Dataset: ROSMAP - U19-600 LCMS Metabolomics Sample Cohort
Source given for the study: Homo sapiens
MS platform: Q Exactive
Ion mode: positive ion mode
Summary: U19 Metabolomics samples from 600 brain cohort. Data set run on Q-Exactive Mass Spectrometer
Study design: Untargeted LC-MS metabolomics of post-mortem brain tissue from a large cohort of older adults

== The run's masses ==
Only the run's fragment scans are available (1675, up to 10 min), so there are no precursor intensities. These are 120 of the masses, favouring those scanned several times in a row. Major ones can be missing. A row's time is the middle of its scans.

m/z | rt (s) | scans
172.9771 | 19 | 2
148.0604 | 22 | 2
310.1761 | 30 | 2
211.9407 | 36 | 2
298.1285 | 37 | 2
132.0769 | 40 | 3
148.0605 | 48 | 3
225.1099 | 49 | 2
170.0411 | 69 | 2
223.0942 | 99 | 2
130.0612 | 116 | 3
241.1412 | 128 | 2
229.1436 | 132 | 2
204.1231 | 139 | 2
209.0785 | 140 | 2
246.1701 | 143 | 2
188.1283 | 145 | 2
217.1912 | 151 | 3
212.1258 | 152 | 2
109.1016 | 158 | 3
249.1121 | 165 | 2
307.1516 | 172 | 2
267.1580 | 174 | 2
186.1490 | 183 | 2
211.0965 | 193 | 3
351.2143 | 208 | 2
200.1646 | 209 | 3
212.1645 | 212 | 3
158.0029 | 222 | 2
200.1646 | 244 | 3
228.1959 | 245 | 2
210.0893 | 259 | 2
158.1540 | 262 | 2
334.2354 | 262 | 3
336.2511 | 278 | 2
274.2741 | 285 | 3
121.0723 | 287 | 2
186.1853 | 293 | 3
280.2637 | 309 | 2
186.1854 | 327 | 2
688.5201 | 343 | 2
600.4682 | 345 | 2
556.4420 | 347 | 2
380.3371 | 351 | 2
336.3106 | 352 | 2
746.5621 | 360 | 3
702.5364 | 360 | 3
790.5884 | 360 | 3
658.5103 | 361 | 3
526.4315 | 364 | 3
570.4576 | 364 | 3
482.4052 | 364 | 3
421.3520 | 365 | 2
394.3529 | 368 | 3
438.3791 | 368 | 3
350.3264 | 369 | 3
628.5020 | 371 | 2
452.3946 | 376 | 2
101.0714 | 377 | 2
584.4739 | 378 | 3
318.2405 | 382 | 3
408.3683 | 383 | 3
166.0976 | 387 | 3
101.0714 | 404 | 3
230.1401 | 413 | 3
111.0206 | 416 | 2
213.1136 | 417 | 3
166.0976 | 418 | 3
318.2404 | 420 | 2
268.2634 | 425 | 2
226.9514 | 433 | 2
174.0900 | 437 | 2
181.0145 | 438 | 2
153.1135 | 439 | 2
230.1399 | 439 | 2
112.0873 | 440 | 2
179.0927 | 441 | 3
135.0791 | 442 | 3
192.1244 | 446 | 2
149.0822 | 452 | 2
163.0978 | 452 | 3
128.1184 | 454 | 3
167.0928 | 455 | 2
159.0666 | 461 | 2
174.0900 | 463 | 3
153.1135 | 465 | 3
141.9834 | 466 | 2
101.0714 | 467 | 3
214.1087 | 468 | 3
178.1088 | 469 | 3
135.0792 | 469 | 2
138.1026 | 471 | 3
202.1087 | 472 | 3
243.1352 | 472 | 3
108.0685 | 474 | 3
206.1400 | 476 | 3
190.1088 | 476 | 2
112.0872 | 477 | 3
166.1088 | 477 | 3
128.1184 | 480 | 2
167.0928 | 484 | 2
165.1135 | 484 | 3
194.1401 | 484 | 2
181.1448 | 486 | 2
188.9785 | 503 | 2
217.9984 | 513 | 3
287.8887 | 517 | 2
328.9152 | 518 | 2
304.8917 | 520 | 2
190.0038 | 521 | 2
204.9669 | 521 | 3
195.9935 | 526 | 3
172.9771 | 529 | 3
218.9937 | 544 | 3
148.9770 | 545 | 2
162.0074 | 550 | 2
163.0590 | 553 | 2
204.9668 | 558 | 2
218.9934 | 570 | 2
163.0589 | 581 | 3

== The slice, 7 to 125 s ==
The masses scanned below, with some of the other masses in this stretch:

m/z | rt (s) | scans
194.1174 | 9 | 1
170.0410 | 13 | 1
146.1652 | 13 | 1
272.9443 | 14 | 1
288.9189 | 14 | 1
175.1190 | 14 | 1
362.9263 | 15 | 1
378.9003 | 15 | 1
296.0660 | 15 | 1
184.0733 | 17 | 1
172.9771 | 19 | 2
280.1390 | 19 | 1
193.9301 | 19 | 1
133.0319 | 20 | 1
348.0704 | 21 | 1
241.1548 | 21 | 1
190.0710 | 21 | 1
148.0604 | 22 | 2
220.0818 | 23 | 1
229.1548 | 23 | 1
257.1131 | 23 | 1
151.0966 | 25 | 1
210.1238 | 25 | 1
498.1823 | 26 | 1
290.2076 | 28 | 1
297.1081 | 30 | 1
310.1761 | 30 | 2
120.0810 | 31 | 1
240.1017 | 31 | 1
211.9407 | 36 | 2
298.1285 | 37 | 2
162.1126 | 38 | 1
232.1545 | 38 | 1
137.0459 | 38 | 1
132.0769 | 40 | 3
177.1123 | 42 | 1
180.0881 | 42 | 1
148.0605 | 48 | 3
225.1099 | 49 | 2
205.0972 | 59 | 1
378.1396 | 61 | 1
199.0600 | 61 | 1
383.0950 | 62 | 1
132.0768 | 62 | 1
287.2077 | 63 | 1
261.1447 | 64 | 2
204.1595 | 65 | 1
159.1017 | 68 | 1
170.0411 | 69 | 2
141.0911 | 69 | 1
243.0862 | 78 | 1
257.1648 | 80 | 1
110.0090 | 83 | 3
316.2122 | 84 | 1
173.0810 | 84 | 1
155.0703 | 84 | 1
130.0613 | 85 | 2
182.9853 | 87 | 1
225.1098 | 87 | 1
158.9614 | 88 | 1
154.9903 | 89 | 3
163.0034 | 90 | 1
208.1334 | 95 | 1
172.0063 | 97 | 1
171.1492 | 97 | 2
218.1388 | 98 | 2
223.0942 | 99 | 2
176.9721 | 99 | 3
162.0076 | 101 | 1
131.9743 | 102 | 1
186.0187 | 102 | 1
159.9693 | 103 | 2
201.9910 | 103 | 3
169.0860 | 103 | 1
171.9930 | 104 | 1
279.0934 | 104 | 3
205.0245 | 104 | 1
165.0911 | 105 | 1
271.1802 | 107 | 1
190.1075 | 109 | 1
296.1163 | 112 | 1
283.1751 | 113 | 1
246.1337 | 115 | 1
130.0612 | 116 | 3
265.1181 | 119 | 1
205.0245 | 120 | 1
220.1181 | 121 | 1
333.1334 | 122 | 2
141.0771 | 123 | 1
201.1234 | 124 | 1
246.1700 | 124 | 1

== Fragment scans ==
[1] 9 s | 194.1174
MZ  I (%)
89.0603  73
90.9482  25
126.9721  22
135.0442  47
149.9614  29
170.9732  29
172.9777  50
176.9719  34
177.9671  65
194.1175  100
Composition C11H16NO2+; not identified further. This scan alone may not settle the call. Much of the strong signal is not assigned to this ion.

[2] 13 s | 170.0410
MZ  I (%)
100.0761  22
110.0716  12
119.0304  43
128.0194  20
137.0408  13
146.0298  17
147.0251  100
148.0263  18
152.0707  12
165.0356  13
Formula: undetermined. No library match.

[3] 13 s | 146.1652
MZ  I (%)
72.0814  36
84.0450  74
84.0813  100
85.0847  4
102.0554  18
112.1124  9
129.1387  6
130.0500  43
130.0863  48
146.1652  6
Composition C7H20N3+; not identified further. Much of the strong signal is not assigned to this ion.

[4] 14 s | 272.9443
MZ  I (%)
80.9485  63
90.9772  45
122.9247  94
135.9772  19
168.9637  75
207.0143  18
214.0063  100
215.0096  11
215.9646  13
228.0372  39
Likely inorganic or metal-containing ion.

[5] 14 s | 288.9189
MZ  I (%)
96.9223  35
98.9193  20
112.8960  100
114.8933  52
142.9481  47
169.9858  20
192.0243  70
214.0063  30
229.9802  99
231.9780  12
Likely inorganic or metal-containing ion. This scan alone may not settle the call.

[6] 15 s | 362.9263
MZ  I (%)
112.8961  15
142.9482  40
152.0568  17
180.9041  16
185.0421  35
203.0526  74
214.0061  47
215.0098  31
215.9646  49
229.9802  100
Likely salt cluster ion. This scan alone may not settle the call.

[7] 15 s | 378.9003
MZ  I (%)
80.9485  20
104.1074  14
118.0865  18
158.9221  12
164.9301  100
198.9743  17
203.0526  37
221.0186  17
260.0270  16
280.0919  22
Low-mass fragments fit 118.0865 C5H12NO2+, 104.1074 C5H14NO+. Formula: undetermined. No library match.

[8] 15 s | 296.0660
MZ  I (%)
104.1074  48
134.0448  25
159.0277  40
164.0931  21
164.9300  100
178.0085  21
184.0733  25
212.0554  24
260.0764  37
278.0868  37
Composition C8H20KNO6P+; not identified further. This scan alone may not settle the call.

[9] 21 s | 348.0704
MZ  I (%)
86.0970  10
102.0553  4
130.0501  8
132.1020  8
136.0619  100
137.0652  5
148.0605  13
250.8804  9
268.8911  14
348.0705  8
Likely formula C10H14N5O7P ([M+H]+, ion C10H15N5O7P+). Likely class: Purine nucleotides.
Peaks:
- m/z 348.0705 C10H15N5O7P+ precursor
- m/z 148.0605 C5H10NO4+
- m/z 130.0501 C5H8NO3+
- m/z 86.0970 C5H12N+
Possible structures for C10H14N5O7P [M+H]+ (probability):
- 0.48 2'-Adenylic acid, Nc1ncnc2c1ncn2C1OC(CO)C(O)C1OP(=O)(O)O
- 0.12 3'-AMP, Nc1ncnc2c1ncn2C1OC(CO)C(OP(=O)(O)O)C1O
- 0.06 Nc1ncnc2c1ncn2C1OC(CO)C2OP(O)(O)(O)OC21
- 0.04 adenosine 5'-monophosphate, Nc1ncnc2c1ncn2C1OC(COP(=O)(O)O)C(O)C1O
- 0.04 Nc1ncnc2c1ncn2C1OC(CO)C(O)(P(=O)(O)O)C1O
- 0.26 something else

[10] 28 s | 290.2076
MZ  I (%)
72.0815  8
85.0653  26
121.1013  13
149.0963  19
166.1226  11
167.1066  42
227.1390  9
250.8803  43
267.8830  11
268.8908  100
Low-mass fragments fit 121.1013 C9H13+, 85.0653 C5H9O+. Formula: undetermined. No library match.

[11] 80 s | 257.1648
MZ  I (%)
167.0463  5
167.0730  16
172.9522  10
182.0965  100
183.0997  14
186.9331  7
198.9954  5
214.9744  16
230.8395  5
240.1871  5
Formula candidates: C16H21N2O+ 0.23. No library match.

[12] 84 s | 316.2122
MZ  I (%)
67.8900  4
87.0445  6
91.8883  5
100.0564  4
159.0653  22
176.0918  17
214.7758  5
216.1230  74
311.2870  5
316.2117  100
Tentatively COC(=O)CCC(=O)OCCN1C(C)(C)CC(O)CC1(C)C (C16H29NO5, [M+H]+).
Peaks:
- m/z 316.2117 C16H30NO5+ precursor
- m/z 216.1230 C10H18NO4+
- m/z 176.0918 C7H14NO4+
- m/z 159.0653 C7H11O4+
- m/z 87.0445 C4H7O2+
Possible structures for C16H29NO5 [M+H]+ (probability):
- 0.62 COC(=O)CCC(=O)OCCN1C(C)(C)CC(O)CC1(C)C
- 0.06 C=C(CC(=O)OC)OOCCN1C(C)(C)CC(O)CC1(C)C
- 0.03 COC(=O)CCC(=O)OCCN1C(C)(C)CCC(O)C1(C)C
- 0.29 something else

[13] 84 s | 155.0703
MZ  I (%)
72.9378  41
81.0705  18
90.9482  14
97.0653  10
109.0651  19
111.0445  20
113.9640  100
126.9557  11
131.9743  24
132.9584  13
Composition C8H11O3+; not identified further. Much of the strong signal is not assigned to this ion.

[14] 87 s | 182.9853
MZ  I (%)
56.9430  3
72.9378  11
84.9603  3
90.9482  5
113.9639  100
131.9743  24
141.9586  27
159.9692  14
Likely inorganic or metal-containing ion.

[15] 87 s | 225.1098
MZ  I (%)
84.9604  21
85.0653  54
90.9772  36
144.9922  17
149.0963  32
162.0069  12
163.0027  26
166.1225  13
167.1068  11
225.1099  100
Composition C10H18NaO4+; not identified further. This scan alone may not settle the call.

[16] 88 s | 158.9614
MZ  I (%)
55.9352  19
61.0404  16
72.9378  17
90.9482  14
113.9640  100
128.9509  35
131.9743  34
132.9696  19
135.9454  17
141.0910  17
Likely salt cluster ion.

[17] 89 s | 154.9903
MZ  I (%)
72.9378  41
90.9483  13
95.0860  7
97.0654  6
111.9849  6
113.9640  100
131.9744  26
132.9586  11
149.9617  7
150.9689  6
Likely inorganic or metal-containing ion.

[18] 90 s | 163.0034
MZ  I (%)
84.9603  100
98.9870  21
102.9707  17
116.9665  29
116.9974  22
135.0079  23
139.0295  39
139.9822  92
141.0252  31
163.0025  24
Likely inorganic or metal-containing ion.

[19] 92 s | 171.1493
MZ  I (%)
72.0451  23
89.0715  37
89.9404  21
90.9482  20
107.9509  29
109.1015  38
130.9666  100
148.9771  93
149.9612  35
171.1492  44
Ion formula probably C9H19N2O+. Much of the strong signal is not assigned to this ion.

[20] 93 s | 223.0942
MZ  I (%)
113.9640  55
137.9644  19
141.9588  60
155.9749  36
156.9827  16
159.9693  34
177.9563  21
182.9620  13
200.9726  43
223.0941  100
Composition C10H16NaO4+; not identified further. This ion alone may not settle the call. Much of the strong signal is not assigned to this ion.

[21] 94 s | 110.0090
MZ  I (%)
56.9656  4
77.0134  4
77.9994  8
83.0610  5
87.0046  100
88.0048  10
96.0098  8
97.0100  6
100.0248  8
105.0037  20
Reads as magnesium adduct ion (MgC3H4NO2+).

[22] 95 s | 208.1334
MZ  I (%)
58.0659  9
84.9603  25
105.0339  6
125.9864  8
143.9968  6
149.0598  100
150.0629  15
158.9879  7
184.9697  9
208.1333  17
Likely Benzoylcholine, C[N+](C)(C)CCOC(=O)c1ccccc1 (C12H18NO2, [M]+). Likely class: Benzene and substituted derivatives.
Peaks:
- m/z 208.1333 C12H18NO2+ precursor
- m/z 149.0598 C9H9O2+ (piece *CCOC(=O)c1ccccc1)
- m/z 105.0339 C7H5O+ benzoyl
- m/z 58.0659 C3H8N+ dimethyliminium
Possible structures for C12H18NO2 [M]+ (probability):
- 0.80 Benzoylcholine, C[N+](C)(C)CCOC(=O)c1ccccc1
- 0.20 something else

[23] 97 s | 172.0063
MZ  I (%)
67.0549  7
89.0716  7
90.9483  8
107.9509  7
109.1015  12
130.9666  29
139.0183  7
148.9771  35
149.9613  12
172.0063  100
Formula: undetermined. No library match.

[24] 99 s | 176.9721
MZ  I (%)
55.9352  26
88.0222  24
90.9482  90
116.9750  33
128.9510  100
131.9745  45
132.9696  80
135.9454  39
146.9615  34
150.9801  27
Likely inorganic or metal-containing ion.

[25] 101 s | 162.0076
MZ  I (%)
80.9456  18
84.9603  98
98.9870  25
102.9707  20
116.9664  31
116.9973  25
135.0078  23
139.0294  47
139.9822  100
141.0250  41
Likely inorganic or metal-containing ion.

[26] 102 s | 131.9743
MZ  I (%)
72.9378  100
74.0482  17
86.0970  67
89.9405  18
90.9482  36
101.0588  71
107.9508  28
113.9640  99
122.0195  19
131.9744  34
Reads as iron adduct ion (FeC2H6NO2+).

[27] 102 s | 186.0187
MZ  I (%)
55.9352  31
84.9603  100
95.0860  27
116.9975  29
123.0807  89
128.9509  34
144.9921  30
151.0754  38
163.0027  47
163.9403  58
Likely inorganic or metal-containing ion.

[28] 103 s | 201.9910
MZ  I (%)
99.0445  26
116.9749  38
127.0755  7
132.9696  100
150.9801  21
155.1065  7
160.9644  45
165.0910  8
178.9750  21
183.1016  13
Reads as iron adduct ion (FeC4H8N3O3+).

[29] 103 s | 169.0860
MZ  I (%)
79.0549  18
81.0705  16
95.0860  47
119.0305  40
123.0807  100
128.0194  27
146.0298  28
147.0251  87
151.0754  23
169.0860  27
Likely formula C9H12O3 ([M+H]+, ion C9H13O3+).
Peaks:
- m/z 169.0860 C9H13O3+ precursor
- m/z 151.0754 C9H11O2+ loss of H2O
- m/z 123.0807 C8H11O+ loss of CH2O2
- m/z 95.0860 C7H11+ loss of C2H2O3
- m/z 81.0705 C6H9+ loss of C3H4O3
- m/z 79.0549 C6H7+ loss of C3H6O3

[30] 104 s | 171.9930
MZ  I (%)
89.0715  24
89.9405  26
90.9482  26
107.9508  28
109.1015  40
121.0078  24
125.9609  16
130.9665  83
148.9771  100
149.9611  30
Likely inorganic or metal-containing ion.

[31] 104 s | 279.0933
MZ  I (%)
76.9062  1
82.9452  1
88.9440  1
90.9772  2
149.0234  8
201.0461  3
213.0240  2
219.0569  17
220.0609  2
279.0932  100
Ion formula probably C18H16OP+.

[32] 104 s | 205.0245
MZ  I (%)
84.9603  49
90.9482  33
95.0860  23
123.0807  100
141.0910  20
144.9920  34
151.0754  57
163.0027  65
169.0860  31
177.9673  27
Likely inorganic or metal-containing ion.

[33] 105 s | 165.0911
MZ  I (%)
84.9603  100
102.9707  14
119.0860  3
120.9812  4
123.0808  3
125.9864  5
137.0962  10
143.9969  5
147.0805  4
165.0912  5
Composition C10H13O2+; not identified further. Much of the strong signal is not assigned to this ion.

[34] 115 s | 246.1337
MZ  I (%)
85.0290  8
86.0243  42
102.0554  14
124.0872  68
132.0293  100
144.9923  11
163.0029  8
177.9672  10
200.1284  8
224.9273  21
Likely formula C11H19NO5 ([M+H]+, ion C11H20NO5+). Likely class: Carboxylic acids and derivatives. This scan alone may not settle the call.
Peaks:
- m/z 200.1284 C10H18NO3+ loss of CH2O2
- m/z 132.0293 C4H6NO4+
- m/z 102.0554 C4H8NO2+
- m/z 86.0243 C3H4NO2+
- m/z 85.0290 C4H5O2+
Possible structures for C11H19NO5 [M+H]+ (probability):
- 0.11 CCCCCC(=O)CC(NCC(=O)O)C(=O)O (in silico)
- 0.89 something else

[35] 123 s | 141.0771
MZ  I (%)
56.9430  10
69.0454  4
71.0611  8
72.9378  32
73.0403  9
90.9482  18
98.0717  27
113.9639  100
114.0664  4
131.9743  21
Ion formula probably C5H9N4O+. Much of the strong signal is not assigned to this ion.

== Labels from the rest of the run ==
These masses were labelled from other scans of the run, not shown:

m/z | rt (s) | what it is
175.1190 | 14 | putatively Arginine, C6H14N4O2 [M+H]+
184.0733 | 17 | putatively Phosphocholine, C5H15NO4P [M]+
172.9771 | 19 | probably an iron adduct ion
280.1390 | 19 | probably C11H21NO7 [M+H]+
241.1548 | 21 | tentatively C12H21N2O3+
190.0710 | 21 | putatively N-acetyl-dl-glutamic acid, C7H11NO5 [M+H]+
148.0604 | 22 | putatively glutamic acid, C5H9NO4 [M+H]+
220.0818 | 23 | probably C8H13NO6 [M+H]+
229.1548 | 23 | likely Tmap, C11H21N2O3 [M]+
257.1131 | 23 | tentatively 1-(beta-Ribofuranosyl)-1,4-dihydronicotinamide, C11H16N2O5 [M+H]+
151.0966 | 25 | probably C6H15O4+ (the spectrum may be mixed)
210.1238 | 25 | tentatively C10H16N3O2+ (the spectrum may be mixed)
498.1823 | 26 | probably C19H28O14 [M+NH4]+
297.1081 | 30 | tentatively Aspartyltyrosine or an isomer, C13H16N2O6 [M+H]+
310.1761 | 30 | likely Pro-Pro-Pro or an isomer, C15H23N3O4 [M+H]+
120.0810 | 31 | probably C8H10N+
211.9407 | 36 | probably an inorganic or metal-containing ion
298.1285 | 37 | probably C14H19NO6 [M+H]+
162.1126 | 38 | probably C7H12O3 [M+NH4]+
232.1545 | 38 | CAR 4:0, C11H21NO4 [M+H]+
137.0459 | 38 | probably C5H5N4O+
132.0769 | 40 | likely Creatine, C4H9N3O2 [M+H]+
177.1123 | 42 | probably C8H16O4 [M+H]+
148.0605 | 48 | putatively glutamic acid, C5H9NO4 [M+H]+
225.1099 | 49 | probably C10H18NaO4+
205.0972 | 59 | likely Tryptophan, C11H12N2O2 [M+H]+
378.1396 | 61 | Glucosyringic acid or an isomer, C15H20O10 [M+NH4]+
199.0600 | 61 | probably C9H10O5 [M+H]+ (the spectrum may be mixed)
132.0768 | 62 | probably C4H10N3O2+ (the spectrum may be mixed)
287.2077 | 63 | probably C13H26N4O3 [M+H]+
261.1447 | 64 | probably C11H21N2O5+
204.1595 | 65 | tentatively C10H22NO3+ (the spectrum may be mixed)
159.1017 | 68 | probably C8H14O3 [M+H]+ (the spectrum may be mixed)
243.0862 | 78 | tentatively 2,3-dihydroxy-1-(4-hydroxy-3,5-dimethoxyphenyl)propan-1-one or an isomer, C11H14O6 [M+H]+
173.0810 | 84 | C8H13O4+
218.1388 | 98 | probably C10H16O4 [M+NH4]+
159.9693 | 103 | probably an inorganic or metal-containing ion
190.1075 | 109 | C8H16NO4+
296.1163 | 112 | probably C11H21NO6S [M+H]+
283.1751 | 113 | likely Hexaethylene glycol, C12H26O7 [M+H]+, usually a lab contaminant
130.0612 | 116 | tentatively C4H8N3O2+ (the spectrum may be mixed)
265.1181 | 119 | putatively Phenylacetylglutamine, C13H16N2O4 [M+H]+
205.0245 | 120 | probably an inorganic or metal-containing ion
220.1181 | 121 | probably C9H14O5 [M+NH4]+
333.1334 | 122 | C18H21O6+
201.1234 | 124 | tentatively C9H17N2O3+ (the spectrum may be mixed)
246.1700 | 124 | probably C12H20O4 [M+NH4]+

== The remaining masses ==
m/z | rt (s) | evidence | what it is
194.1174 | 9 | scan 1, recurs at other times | probably C11H16NO2+ (the spectrum may be mixed) (perhaps background, or a peak's tail)
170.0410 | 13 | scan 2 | unassigned
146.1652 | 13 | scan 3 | probably C7H20N3+ (the spectrum may be mixed)
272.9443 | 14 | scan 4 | probably an inorganic or metal-containing ion
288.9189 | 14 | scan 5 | probably an inorganic or metal-containing ion
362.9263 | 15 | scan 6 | probably a salt cluster ion
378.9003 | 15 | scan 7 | unassigned
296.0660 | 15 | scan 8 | probably C8H20KNO6P+
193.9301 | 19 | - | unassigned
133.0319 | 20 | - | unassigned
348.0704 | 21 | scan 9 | probably C10H14N5O7P [M+H]+
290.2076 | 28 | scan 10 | unassigned
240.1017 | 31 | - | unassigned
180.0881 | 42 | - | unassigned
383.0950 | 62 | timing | probably [M+Na]+ of the molecule that gives 378.1396 (Glucosyringic acid or an isomer)
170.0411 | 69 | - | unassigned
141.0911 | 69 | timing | probably [M+H-H2O]+ of the molecule that gives 159.1017 (C8H14O3)
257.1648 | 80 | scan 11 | unassigned
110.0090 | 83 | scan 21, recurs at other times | probably a magnesium adduct ion (perhaps background, or a peak's tail)
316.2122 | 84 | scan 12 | tentatively COC(=O)CCC(=O)OCCN1C(C)(C)CC(O)CC1(C)C, C16H29NO5 [M+H]+, usually a lab contaminant
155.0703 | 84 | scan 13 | probably C8H11O3+ (the spectrum may be mixed)
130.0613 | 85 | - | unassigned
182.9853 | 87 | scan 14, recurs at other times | probably an inorganic or metal-containing ion (perhaps background, or a peak's tail)
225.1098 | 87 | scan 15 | probably C10H18NaO4+
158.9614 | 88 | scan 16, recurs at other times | probably a salt cluster ion (perhaps background, or a peak's tail)
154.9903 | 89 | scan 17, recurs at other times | probably an inorganic or metal-containing ion (perhaps background, or a peak's tail)
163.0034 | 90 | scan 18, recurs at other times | probably an inorganic or metal-containing ion (perhaps background, or a peak's tail)
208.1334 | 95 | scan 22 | likely Benzoylcholine, C12H18NO2 [M]+
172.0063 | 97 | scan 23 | unassigned
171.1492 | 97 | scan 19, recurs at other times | tentatively C9H19N2O+ (the spectrum may be mixed) (perhaps background, or a peak's tail)
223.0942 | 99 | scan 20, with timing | probably [M+Na]+ of the molecule that gives 218.1388 (C10H16O4)
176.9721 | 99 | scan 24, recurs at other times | probably an inorganic or metal-containing ion (perhaps background, or a peak's tail)
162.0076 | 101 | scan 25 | probably an inorganic or metal-containing ion
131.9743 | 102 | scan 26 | probably an iron adduct ion
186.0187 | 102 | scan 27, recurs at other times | probably an inorganic or metal-containing ion (perhaps background, or a peak's tail)
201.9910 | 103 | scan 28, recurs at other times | probably an iron adduct ion (perhaps background, or a peak's tail)
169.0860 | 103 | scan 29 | probably C9H12O3 [M+H]+
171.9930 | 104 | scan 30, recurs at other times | probably an inorganic or metal-containing ion (perhaps background, or a peak's tail)
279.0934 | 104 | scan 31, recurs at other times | tentatively C18H16OP+ (perhaps background, or a peak's tail)
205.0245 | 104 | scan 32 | probably an inorganic or metal-containing ion
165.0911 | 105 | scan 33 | probably C10H13O2+ (the spectrum may be mixed)
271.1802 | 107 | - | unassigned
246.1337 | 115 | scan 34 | probably C11H19NO5 [M+H]+
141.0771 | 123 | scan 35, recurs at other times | tentatively C5H9N4O+ (the spectrum may be mixed) (perhaps background, or a peak's tail)

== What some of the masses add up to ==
- At 61 s, 2 masses probably come from one molecule, Glucosyringic acid or an isomer (C15H20O10): 378.1396 [M+NH4]+ and 383.0950 [M+Na]+.
- At 68 s, 2 masses probably come from one molecule, C8H14O3: 159.1017 [M+H]+ and 141.0911 [M+H-H2O]+.
- At 98 s, 2 masses probably come from one molecule, C10H16O4: 218.1388 [M+NH4]+ and 223.0942 [M+Na]+.